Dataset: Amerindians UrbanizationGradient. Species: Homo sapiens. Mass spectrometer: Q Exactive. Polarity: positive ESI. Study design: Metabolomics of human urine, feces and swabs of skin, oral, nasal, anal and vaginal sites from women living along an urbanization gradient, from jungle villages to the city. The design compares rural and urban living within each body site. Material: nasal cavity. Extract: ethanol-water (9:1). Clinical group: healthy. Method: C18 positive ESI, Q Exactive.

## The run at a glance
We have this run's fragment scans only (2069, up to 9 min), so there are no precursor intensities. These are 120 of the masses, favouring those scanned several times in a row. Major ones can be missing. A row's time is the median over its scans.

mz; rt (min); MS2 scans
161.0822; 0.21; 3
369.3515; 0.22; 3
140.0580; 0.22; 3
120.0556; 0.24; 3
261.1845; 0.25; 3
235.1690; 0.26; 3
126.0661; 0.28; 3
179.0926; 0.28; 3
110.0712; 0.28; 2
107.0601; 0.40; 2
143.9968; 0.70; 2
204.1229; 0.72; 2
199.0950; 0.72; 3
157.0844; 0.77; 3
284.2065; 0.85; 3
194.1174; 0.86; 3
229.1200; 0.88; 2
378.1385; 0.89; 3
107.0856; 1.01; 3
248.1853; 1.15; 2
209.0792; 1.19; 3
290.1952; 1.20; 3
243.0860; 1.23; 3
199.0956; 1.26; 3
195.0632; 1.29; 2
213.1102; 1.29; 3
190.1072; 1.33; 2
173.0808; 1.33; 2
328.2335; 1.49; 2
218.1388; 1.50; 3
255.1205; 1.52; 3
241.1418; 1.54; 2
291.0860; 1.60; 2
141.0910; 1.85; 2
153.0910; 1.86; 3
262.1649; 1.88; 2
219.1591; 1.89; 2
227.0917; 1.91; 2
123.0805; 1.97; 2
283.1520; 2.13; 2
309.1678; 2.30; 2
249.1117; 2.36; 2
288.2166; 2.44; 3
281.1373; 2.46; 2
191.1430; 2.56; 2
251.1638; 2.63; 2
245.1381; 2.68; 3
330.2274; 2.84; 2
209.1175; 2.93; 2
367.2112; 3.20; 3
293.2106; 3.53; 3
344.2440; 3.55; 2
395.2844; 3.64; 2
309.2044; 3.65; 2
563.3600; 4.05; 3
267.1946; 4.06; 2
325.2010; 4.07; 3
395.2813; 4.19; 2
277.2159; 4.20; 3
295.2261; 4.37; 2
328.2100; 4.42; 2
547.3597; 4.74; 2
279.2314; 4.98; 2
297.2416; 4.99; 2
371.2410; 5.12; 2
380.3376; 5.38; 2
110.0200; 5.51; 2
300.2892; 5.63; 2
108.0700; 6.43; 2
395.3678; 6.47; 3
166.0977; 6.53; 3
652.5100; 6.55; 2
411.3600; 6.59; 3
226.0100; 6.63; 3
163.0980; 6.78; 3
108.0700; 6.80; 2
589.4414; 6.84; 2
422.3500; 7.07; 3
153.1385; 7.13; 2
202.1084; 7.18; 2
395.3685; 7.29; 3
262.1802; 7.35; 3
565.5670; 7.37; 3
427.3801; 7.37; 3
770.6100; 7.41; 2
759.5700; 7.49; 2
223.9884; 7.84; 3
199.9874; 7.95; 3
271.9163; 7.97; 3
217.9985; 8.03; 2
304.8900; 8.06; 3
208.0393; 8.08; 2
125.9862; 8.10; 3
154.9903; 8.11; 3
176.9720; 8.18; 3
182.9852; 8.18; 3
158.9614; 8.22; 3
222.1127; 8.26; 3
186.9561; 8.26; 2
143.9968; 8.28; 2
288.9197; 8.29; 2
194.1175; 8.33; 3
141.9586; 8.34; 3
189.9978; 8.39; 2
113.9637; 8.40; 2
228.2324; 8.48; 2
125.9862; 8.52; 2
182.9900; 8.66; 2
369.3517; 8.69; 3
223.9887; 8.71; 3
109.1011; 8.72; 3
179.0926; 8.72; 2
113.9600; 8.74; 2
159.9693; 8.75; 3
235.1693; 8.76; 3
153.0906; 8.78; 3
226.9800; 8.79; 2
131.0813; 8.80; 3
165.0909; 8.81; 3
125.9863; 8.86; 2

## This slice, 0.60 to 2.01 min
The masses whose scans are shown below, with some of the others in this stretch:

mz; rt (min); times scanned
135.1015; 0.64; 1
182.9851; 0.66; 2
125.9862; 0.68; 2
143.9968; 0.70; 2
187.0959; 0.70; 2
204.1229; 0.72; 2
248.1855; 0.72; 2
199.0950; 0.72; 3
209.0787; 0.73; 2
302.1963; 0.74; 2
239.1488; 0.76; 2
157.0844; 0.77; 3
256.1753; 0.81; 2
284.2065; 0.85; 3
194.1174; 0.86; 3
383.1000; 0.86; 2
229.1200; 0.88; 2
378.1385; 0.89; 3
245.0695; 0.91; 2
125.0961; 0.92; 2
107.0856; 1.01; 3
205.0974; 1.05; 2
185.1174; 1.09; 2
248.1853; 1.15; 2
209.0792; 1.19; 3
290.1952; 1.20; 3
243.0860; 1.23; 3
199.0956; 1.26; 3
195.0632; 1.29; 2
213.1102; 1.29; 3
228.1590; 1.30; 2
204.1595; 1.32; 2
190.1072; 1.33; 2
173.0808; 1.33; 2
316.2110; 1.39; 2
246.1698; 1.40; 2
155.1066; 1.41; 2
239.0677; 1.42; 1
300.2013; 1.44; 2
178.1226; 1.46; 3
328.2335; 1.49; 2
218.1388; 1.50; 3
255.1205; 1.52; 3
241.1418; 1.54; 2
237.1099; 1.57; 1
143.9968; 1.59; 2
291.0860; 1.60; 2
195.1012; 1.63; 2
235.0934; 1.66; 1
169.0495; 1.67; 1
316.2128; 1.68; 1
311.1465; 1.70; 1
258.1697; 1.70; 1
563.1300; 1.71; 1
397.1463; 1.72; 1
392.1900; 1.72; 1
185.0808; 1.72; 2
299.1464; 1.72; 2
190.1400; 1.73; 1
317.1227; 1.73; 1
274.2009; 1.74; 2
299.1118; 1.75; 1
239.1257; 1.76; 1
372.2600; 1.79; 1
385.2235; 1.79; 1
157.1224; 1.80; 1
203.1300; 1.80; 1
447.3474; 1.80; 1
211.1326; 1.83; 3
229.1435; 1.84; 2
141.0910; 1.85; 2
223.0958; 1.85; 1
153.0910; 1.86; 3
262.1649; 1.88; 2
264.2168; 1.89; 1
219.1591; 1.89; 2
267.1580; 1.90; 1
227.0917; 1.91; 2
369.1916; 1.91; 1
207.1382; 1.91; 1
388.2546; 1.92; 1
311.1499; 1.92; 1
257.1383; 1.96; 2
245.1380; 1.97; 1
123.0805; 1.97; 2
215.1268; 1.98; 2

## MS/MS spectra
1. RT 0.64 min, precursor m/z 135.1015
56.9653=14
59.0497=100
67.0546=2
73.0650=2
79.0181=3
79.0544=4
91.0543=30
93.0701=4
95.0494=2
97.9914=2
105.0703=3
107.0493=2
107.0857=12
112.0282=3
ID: C6H15O3+; most likely C6H14O3 as [M+H]+. No structure assigned. Confidence 0.97. Likely class: Organooxygen compounds.
Possible structures for C6H14O3 [M+H]+ (probability):
poly(propylene glycol) macromolecule, CC(O)COC(C)CO, p=6%
Diglyme, COCCOCCOC, p=4%
something else, p=90%
Fragment ions:
m/z 59.0497 C3H7O+

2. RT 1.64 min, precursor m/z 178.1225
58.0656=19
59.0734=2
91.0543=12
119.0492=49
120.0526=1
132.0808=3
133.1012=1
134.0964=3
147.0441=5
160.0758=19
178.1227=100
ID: C11H16NO+; most likely C11H16NO as [M]+. No structure assigned. Confidence 0.77.
Possible structures for C11H16NO [M]+ (probability):
(2-formylphenyl)methyl-trimethylazanium, C[N+](C)(C)Cc1ccccc1C=O, p=19%
(3-formylphenyl)methyl-trimethylazanium, C[N+](C)(C)Cc1cccc(C=O)c1, p=5%
trimethyl(phenacyl)azanium, C[N+](C)(C)CC(=O)c1ccccc1, p=3%
something else, p=73%
Fragment ions:
m/z 58.0656 C3H8N+
m/z 91.0543 C7H7+
m/z 119.0492 C8H7O+
m/z 132.0808 C9H10N+
m/z 134.0964 C9H12N+
m/z 178.1227 precursor

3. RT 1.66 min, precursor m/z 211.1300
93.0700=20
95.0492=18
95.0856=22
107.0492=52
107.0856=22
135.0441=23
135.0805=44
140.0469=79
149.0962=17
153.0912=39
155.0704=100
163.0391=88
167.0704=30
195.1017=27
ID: Not annotated.

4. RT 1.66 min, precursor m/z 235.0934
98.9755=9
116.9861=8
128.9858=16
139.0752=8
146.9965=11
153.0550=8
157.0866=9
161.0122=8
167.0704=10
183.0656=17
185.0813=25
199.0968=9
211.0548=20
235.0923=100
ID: Fragments with one fitting formula: 157.0866 C8H13O3+.

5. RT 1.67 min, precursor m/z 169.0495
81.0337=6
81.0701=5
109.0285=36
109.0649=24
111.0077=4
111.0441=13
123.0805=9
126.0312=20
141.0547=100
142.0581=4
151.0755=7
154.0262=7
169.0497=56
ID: C8H9O4+; most likely C8H8O4 as [M+H]+. No structure assigned. Confidence 0.82.
Fragment ions:
m/z 81.0337 C5H5O+
m/z 81.0701 C6H9+
m/z 109.0285 C6H5O2+
m/z 111.0077 C5H3O3+
m/z 111.0441 C6H7O2+
m/z 126.0312 C6H6O3+•
m/z 141.0547 C7H9O3+
m/z 169.0497 precursor

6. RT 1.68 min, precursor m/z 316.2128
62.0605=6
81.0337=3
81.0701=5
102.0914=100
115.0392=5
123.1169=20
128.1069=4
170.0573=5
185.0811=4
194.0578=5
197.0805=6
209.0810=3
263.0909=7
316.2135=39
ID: C16H30NO5+; most likely C16H29NO5 as [M+H]+. No structure assigned. Confidence 0.87.
Possible structures for C16H29NO5 [M+H]+ (probability):
COC(=O)CCC(=O)OCCN1C(C)(C)CC(O)CC1(C)C, p=11%
CC1(C)CC(OC(=O)CCCC(=O)O)CC(C)(C)N1CCO (in silico), p=3%
COC(=O)CCC(=O)OC1CC(C)(C)N(CCO)C(C)(C)C1 (in silico), p=3%
something else, p=83%
Fragment ions:
m/z 62.0605 C2H8NO+
m/z 81.0701 C6H9+
m/z 102.0914 C5H12NO+
m/z 115.0392 C5H7O3+
m/z 123.1169 C9H15+
m/z 185.0811 C9H13O4+
m/z 316.2135 precursor

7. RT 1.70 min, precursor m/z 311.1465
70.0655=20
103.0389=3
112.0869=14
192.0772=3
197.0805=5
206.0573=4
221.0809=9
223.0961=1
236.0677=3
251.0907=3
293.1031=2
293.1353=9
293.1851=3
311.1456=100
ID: Losses from the precursor: H2O to 293.1353. Fragments with one fitting formula: 103.0389 C4H7O3+, 70.0655 C4H8N+.

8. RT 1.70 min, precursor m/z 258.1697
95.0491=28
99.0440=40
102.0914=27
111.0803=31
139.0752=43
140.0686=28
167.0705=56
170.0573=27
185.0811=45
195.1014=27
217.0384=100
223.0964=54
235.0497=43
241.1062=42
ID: Best ion formula, uncertain: C13H24NO4+. Confidence 0.77.
Fragment ions:
m/z 95.0491 C6H7O+
m/z 99.0440 C5H7O2+
m/z 111.0803 C7H11O+
m/z 139.0752 C8H11O2+
m/z 170.0573 C8H10O4+•
m/z 185.0811 C9H13O4+
m/z 195.1014 C11H15O3+

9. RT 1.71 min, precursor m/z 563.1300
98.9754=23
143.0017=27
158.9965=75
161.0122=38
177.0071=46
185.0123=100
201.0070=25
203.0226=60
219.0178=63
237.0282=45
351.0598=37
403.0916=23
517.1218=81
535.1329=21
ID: Ranked ion formulas (unconfirmed): C19H33O15P2+, score 0.10.

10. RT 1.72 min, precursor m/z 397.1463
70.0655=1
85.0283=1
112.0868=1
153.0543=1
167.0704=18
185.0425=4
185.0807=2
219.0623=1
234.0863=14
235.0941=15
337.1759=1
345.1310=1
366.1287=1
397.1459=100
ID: Tentatively Dihydrosyringin, COc1cc(CCCO)cc(OC)c1OC1OC(CO)C(O)C(O)C1O or a related isomer (C17H26O9, [M+Na]+). Confidence 0.51.
Possible structures for C17H26O9 [M+Na]+ (probability):
Dihydrosyringin, COc1cc(CCCO)cc(OC)c1OC1OC(CO)C(O)C(O)C1O, p=41%
something else, p=59%
Fragment ions:
m/z 85.0283 C4H5O2+
m/z 153.0543 C8H9O3+
m/z 167.0704 C9H11O3+
m/z 185.0425 C6H10NaO5+
m/z 185.0807 C9H13O4+
m/z 219.0623 C10H12NaO4+
m/z 234.0863 C11H15NaO4+•
m/z 235.0941 C11H16NaO4+
m/z 397.1459 precursor

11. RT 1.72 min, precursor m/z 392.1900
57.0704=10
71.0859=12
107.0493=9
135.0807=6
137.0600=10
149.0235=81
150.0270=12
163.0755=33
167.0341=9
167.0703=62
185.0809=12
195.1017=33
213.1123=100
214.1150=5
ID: Appears at about the same time as scan 10, and the two masses fit one molecule, C17H26O9, as [M+Na]+ there and [M+NH4]+ here. Tentatively Dihydrosyringin, COc1cc(CCCO)cc(OC)c1OC1OC(CO)C(O)C(O)C1O or a related isomer (C17H26O9, [M+NH4]+). Confidence 0.61. Likely class: Organooxygen compounds.
Fragment ions:
m/z 57.0704 C4H9+
m/z 71.0859 C5H11+
m/z 107.0493 C7H7O+
m/z 135.0807 C9H11O+
m/z 137.0600 C8H9O2+
m/z 149.0235 C8H5O3+
m/z 163.0755 C10H11O2+
m/z 167.0341 C8H7O4+
m/z 167.0703 C9H11O3+
m/z 185.0809 C9H13O4+
m/z 195.1017 C11H15O3+
m/z 213.1123 C11H17O4+

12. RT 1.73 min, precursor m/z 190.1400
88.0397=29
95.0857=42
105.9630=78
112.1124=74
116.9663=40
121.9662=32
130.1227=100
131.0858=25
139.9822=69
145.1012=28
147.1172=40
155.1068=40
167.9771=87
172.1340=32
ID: Not annotated.

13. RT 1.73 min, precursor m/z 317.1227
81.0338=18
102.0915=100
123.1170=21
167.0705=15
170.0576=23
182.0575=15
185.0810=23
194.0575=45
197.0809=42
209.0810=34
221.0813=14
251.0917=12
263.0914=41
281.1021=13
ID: C14H21O8+; most likely C14H20O8 as [M+H]+. No structure assigned. Confidence 0.95.
Fragment ions:
m/z 81.0338 C5H5O+
m/z 123.1170 C9H15+
m/z 167.0705 C9H11O3+
m/z 170.0576 C8H10O4+•
m/z 182.0575 C9H10O4+•
m/z 185.0810 C9H13O4+
m/z 194.0575 C10H10O4+•
m/z 197.0809 C10H13O4+
m/z 209.0810 C11H13O4+
m/z 221.0813 C12H13O4+
m/z 251.0917 C13H15O5+
m/z 263.0914 C14H15O5+
m/z 281.1021 C14H17O6+

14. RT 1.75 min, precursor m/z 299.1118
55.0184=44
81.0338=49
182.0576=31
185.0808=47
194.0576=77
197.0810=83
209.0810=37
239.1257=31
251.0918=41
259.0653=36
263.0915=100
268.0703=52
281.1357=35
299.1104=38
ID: Losses from the precursor: CH5N to 268.0703, 2 H2O to 263.0915. Fragments with one fitting formula: 55.0184 C3H3O+.

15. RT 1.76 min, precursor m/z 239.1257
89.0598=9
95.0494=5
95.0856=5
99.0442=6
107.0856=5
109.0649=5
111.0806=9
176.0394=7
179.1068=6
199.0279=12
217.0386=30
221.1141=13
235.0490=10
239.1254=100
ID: Best ion formula, uncertain: C11H20NaO4+. This ion alone may not settle the call. Confidence 0.66.
Fragment ions:
m/z 89.0598 C4H9O2+
m/z 95.0494 C6H7O+
m/z 95.0856 C7H11+
m/z 99.0442 C5H7O2+
m/z 107.0856 C8H11+
m/z 109.0649 C7H9O+
m/z 111.0806 C7H11O+
m/z 179.1068 C11H15O2+
m/z 221.1141 C11H18NaO3+
m/z 239.1254 precursor

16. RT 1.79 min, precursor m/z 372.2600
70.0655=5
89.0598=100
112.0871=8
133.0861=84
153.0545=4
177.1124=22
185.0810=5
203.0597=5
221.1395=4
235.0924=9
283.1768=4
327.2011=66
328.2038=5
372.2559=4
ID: C16H38NO8+; most likely C16H34O8 as [M+NH4]+. No structure assigned. Confidence 0.85. Likely class: Organooxygen compounds.
Fragment ions:
m/z 89.0598 C4H9O2+
m/z 177.1124 C8H17O4+
m/z 185.0810 C9H13O4+
m/z 327.2011 C14H31O8+
m/z 372.2559 precursor

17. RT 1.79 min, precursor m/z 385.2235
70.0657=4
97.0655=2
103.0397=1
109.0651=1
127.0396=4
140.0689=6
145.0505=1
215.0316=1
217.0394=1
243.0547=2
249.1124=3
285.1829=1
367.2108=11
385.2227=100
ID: Fragments with one fitting formula: 127.0396 C6H7O3+, 103.0397 C4H7O3+, 97.0655 C6H9O+, 70.0657 C4H8N+.

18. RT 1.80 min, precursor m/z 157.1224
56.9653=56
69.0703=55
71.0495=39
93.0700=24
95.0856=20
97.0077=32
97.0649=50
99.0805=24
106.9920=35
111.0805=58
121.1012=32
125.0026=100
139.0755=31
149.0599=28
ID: C9H17O2+; most likely C9H16O2 as [M+H]+. No structure assigned. Confidence 0.92.
Fragment ions:
m/z 69.0703 C5H9+
m/z 71.0495 C4H7O+
m/z 93.0700 C7H9+
m/z 95.0856 C7H11+
m/z 97.0649 C6H9O+
m/z 99.0805 C6H11O+
m/z 111.0805 C7H11O+

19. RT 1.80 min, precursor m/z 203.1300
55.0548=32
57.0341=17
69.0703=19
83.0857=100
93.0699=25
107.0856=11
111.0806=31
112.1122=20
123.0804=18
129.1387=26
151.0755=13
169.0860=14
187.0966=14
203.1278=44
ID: C10H19O4+; most likely C10H18O4 as [M+H]+. No structure assigned. Confidence 0.78.
Fragment ions:
m/z 55.0548 C4H7+
m/z 57.0341 C3H5O+
m/z 69.0703 C5H9+
m/z 83.0857 C6H11+
m/z 93.0699 C7H9+
m/z 107.0856 C8H11+
m/z 111.0806 C7H11O+
m/z 151.0755 C9H11O2+
m/z 169.0860 C9H13O3+
m/z 187.0966 C9H15O4+
m/z 203.1278 precursor

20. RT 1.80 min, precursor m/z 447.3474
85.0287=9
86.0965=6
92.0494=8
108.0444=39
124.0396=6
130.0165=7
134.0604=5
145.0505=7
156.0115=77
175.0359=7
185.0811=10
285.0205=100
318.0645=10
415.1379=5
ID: Best ion formula, uncertain: C28H47O4+. A better scan would help confirm this. Some main peaks are unassigned, so the spectrum may be mixed.

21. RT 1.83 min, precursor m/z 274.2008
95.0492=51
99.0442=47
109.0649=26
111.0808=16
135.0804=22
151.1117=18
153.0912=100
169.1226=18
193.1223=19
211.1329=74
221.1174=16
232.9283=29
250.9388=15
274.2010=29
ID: C14H28NO4+; most likely C14H24O4 as [M+NH4]+. No structure assigned. Confidence 0.72.
Fragment ions:
m/z 95.0492 C6H7O+
m/z 99.0442 C5H7O2+
m/z 109.0649 C7H9O+
m/z 111.0808 C7H11O+
m/z 135.0804 C9H11O+
m/z 169.1226 C10H17O2+
m/z 193.1223 C12H17O2+
m/z 211.1329 C12H19O3+
m/z 274.2010 precursor

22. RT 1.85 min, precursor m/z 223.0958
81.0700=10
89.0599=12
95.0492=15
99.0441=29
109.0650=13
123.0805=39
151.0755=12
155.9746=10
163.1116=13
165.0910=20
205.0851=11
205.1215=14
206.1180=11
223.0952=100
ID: Best ion formula, uncertain: C10H16NaO4+. Confidence 0.63.
Fragment ions:
m/z 81.0700 C6H9+
m/z 89.0599 C4H9O2+
m/z 95.0492 C6H7O+
m/z 99.0441 C5H7O2+
m/z 109.0650 C7H9O+
m/z 151.0755 C9H11O2+
m/z 165.0910 C10H13O2+
m/z 205.0851 C10H14NaO3+
m/z 223.0952 precursor

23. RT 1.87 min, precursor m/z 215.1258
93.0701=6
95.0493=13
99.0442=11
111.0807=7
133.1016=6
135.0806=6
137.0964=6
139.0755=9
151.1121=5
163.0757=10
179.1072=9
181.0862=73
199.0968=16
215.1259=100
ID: Best ion formula, uncertain: C9H20NaO4+. This ion alone may not settle the call.

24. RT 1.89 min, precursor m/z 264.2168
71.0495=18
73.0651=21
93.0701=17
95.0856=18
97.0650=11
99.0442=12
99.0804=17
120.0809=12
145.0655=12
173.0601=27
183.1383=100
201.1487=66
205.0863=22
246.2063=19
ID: C13H30NO4+; most likely C13H26O4 as [M+NH4]+. No structure assigned. Confidence 0.75.
Fragment ions:
m/z 71.0495 C4H7O+
m/z 73.0651 C4H9O+
m/z 93.0701 C7H9+
m/z 95.0856 C7H11+
m/z 97.0650 C6H9O+
m/z 99.0442 C5H7O2+
m/z 99.0804 C6H11O+
m/z 183.1383 C11H19O2+
m/z 201.1487 C11H21O3+
m/z 246.2063 C13H28NO3+

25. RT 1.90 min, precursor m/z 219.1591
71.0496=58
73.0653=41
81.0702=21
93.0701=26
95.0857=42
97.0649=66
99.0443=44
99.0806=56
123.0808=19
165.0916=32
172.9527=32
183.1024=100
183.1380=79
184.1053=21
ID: C11H23O4+; most likely C11H22O4 as [M+H]+. No structure assigned. Confidence 0.95.
Fragment ions:
m/z 71.0496 C4H7O+
m/z 73.0653 C4H9O+
m/z 81.0702 C6H9+
m/z 93.0701 C7H9+
m/z 95.0857 C7H11+
m/z 97.0649 C6H9O+
m/z 99.0443 C5H7O2+
m/z 99.0806 C6H11O+
m/z 183.1380 C11H19O2+

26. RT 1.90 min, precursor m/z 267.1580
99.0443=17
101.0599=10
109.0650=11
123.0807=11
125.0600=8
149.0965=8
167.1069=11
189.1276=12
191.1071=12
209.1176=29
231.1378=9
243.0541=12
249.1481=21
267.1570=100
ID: C15H23O4+; most likely C15H22O4 as [M+H]+. No structure assigned. Confidence 0.79.
Fragment ions:
m/z 99.0443 C5H7O2+
m/z 101.0599 C5H9O2+
m/z 109.0650 C7H9O+
m/z 125.0600 C7H9O2+
m/z 149.0965 C10H13O+
m/z 167.1069 C10H15O2+
m/z 189.1276 C13H17O+
m/z 191.1071 C12H15O2+
m/z 209.1176 C12H17O3+
m/z 231.1378 C15H19O2+
m/z 249.1481 C15H21O3+
m/z 267.1570 precursor

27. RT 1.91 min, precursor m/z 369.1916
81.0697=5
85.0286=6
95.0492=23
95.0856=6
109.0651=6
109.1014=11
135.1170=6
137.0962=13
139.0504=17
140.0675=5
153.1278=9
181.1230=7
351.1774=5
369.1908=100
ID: Ranked ion formulas (unconfirmed): C20H25N4O3+, score 0.53. Top candidate: [M+H]+ of C20H24N4O3. Assuming C20H25N4O3+: fragment formulas: 181.1230 C11H17O2+, 153.1278 C10H17O+, 139.0504 C6H7N2O2+, 137.0962 C9H13O+, 135.1170 C10H15+, 109.1014 C8H13+, 109.0651 C7H9O+, 95.0856 C7H11+, 95.0492 C6H7O+, 85.0286 C4H5O2+, 81.0697 C6H9+.

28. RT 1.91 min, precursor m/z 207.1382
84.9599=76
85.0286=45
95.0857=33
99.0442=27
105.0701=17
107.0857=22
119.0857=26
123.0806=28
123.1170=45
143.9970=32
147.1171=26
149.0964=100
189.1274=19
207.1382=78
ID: C13H19O2+; most likely C13H18O2 as [M+H]+. No structure assigned. Confidence 0.87.
Fragment ions:
m/z 85.0286 C4H5O2+
m/z 95.0857 C7H11+
m/z 99.0442 C5H7O2+
m/z 105.0701 C8H9+
m/z 107.0857 C8H11+
m/z 119.0857 C9H11+
m/z 123.1170 C9H15+
m/z 147.1171 C11H15+
m/z 149.0964 C10H13O+
m/z 189.1274 C13H17O+
m/z 207.1382 precursor

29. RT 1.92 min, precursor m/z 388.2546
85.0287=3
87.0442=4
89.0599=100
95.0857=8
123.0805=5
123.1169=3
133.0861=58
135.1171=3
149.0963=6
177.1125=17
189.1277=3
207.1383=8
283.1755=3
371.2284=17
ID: Likely Octaethylene glycol, OCCOCCOCCOCCOCCOCCOCCOCCO (C16H34O9, [M+NH4]+). Confidence 0.73. Likely class: Organooxygen compounds.
Possible structures for C16H34O9 [M+NH4]+ (probability):
Octaethylene glycol, OCCOCCOCCOCCOCCOCCOCCOCCO, p=73%
something else, p=27%
Fragment ions:
m/z 89.0599 C4H9O2+ (*CCOCCO)
m/z 95.0857 C7H11+
m/z 149.0963 C10H13O+
m/z 177.1125 C8H17O4+ (*CCOCCOCCOCCO)
m/z 207.1383 C13H19O2+
m/z 371.2284 C16H35O9+

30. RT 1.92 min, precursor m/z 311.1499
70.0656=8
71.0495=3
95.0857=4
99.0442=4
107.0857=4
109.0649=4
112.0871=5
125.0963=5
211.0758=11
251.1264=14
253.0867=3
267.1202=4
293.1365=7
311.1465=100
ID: Fragments with one fitting formula: 107.0857 C8H11+, 95.0857 C7H11+, 71.0495 C4H7O+, 70.0656 C4H8N+.

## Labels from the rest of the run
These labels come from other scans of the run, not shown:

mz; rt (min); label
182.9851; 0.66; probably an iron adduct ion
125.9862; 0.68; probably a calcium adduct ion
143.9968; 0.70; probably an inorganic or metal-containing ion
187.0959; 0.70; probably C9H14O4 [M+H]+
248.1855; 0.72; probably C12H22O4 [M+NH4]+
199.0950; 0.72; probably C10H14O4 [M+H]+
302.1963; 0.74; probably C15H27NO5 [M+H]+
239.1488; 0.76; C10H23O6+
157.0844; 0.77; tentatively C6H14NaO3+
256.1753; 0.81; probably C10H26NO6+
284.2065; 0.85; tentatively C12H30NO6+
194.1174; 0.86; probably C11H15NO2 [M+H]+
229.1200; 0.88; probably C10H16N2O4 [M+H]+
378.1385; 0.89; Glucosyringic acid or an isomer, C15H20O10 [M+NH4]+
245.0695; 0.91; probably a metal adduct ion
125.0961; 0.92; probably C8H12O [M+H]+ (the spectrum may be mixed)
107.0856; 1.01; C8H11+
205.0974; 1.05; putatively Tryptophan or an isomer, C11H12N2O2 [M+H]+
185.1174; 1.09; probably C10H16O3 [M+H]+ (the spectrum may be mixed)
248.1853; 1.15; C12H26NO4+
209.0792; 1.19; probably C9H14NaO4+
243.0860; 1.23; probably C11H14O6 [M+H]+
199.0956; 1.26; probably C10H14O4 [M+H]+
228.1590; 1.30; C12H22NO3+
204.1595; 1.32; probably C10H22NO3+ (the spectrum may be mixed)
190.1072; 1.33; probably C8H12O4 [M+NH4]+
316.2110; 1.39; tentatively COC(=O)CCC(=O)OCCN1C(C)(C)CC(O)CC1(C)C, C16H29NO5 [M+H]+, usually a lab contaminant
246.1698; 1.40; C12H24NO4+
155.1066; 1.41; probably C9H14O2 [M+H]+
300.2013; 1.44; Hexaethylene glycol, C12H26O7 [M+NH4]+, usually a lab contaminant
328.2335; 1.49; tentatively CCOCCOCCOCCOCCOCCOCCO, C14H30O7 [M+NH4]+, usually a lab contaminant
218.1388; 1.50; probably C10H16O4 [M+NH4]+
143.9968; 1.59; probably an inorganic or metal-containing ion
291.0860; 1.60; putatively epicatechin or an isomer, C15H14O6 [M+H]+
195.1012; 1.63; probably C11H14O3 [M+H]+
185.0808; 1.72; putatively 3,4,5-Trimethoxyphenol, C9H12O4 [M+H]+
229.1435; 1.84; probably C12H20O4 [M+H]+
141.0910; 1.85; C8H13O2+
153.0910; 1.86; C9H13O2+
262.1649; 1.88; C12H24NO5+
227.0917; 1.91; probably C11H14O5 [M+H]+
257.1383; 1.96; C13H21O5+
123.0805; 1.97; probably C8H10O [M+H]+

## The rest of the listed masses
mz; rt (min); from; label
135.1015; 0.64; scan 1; probably C6H14O3 [M+H]+
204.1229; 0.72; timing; probably [M+NH4]+ of the molecule that gives 187.0959 (C9H14O4)
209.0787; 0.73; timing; probably [M+Na]+ of the molecule that gives 187.0959 (C9H14O4)
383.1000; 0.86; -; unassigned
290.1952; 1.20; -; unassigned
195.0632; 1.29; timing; probably [M+Na]+ of the molecule that gives 190.1072 (C8H12O4)
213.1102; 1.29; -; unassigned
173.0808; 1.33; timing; probably [M+H]+ of the molecule that gives 190.1072 (C8H12O4)
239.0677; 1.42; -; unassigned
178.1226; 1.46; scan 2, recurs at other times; probably C11H16NO [M]+ (perhaps background, or a peak's tail)
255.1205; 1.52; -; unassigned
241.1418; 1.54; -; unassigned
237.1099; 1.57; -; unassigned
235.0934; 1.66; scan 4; unassigned
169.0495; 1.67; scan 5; probably C8H8O4 [M+H]+
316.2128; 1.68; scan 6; probably C16H29NO5 [M+H]+
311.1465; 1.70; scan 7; unassigned
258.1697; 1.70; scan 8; tentatively C13H24NO4+
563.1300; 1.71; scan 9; unassigned
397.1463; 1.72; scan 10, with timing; probably [M+Na]+ of the molecule that gives 392.1900 (tentatively Dihydrosyringin or an isomer)
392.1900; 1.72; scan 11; tentatively Dihydrosyringin or an isomer, C17H26O9 [M+NH4]+
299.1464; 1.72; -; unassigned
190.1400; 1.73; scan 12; unassigned
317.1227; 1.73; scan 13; probably C14H20O8 [M+H]+
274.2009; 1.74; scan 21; probably C14H24O4 [M+NH4]+
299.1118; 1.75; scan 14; unassigned
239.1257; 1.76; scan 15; tentatively C11H20NaO4+
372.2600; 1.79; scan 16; probably C16H34O8 [M+NH4]+
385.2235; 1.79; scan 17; unassigned
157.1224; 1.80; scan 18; probably C9H16O2 [M+H]+
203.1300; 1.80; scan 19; probably C10H18O4 [M+H]+
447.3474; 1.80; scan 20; tentatively C28H47O4+ (the spectrum may be mixed)
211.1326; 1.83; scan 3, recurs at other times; unassigned (perhaps background, or a peak's tail)
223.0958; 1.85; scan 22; tentatively C10H16NaO4+
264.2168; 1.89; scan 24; probably C13H26O4 [M+NH4]+
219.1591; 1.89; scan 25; probably C11H22O4 [M+H]+
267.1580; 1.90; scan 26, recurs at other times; probably C15H22O4 [M+H]+ (perhaps background, or a peak's tail)
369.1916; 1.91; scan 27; unassigned
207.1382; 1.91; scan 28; probably C13H18O2 [M+H]+
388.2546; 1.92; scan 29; likely Octaethylene glycol, C16H34O9 [M+NH4]+, usually a lab contaminant
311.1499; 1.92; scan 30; unassigned
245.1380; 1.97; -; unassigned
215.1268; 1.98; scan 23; tentatively C9H20NaO4+

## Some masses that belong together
- At 0.70 min, 3 masses probably come from one molecule, C9H14O4: 187.0959 [M+H]+, 209.0787 [M+Na]+ and 204.1229 [M+NH4]+.
- At 1.33 min, 3 masses probably come from one molecule, C8H12O4: 190.1072 [M+NH4]+, 173.0808 [M+H]+ and 195.0632 [M+Na]+.
- At 1.72 min, 2 masses probably come from one molecule, tentatively Dihydrosyringin or an isomer (C17H26O9): 392.1900 [M+NH4]+ and 397.1463 [M+Na]+.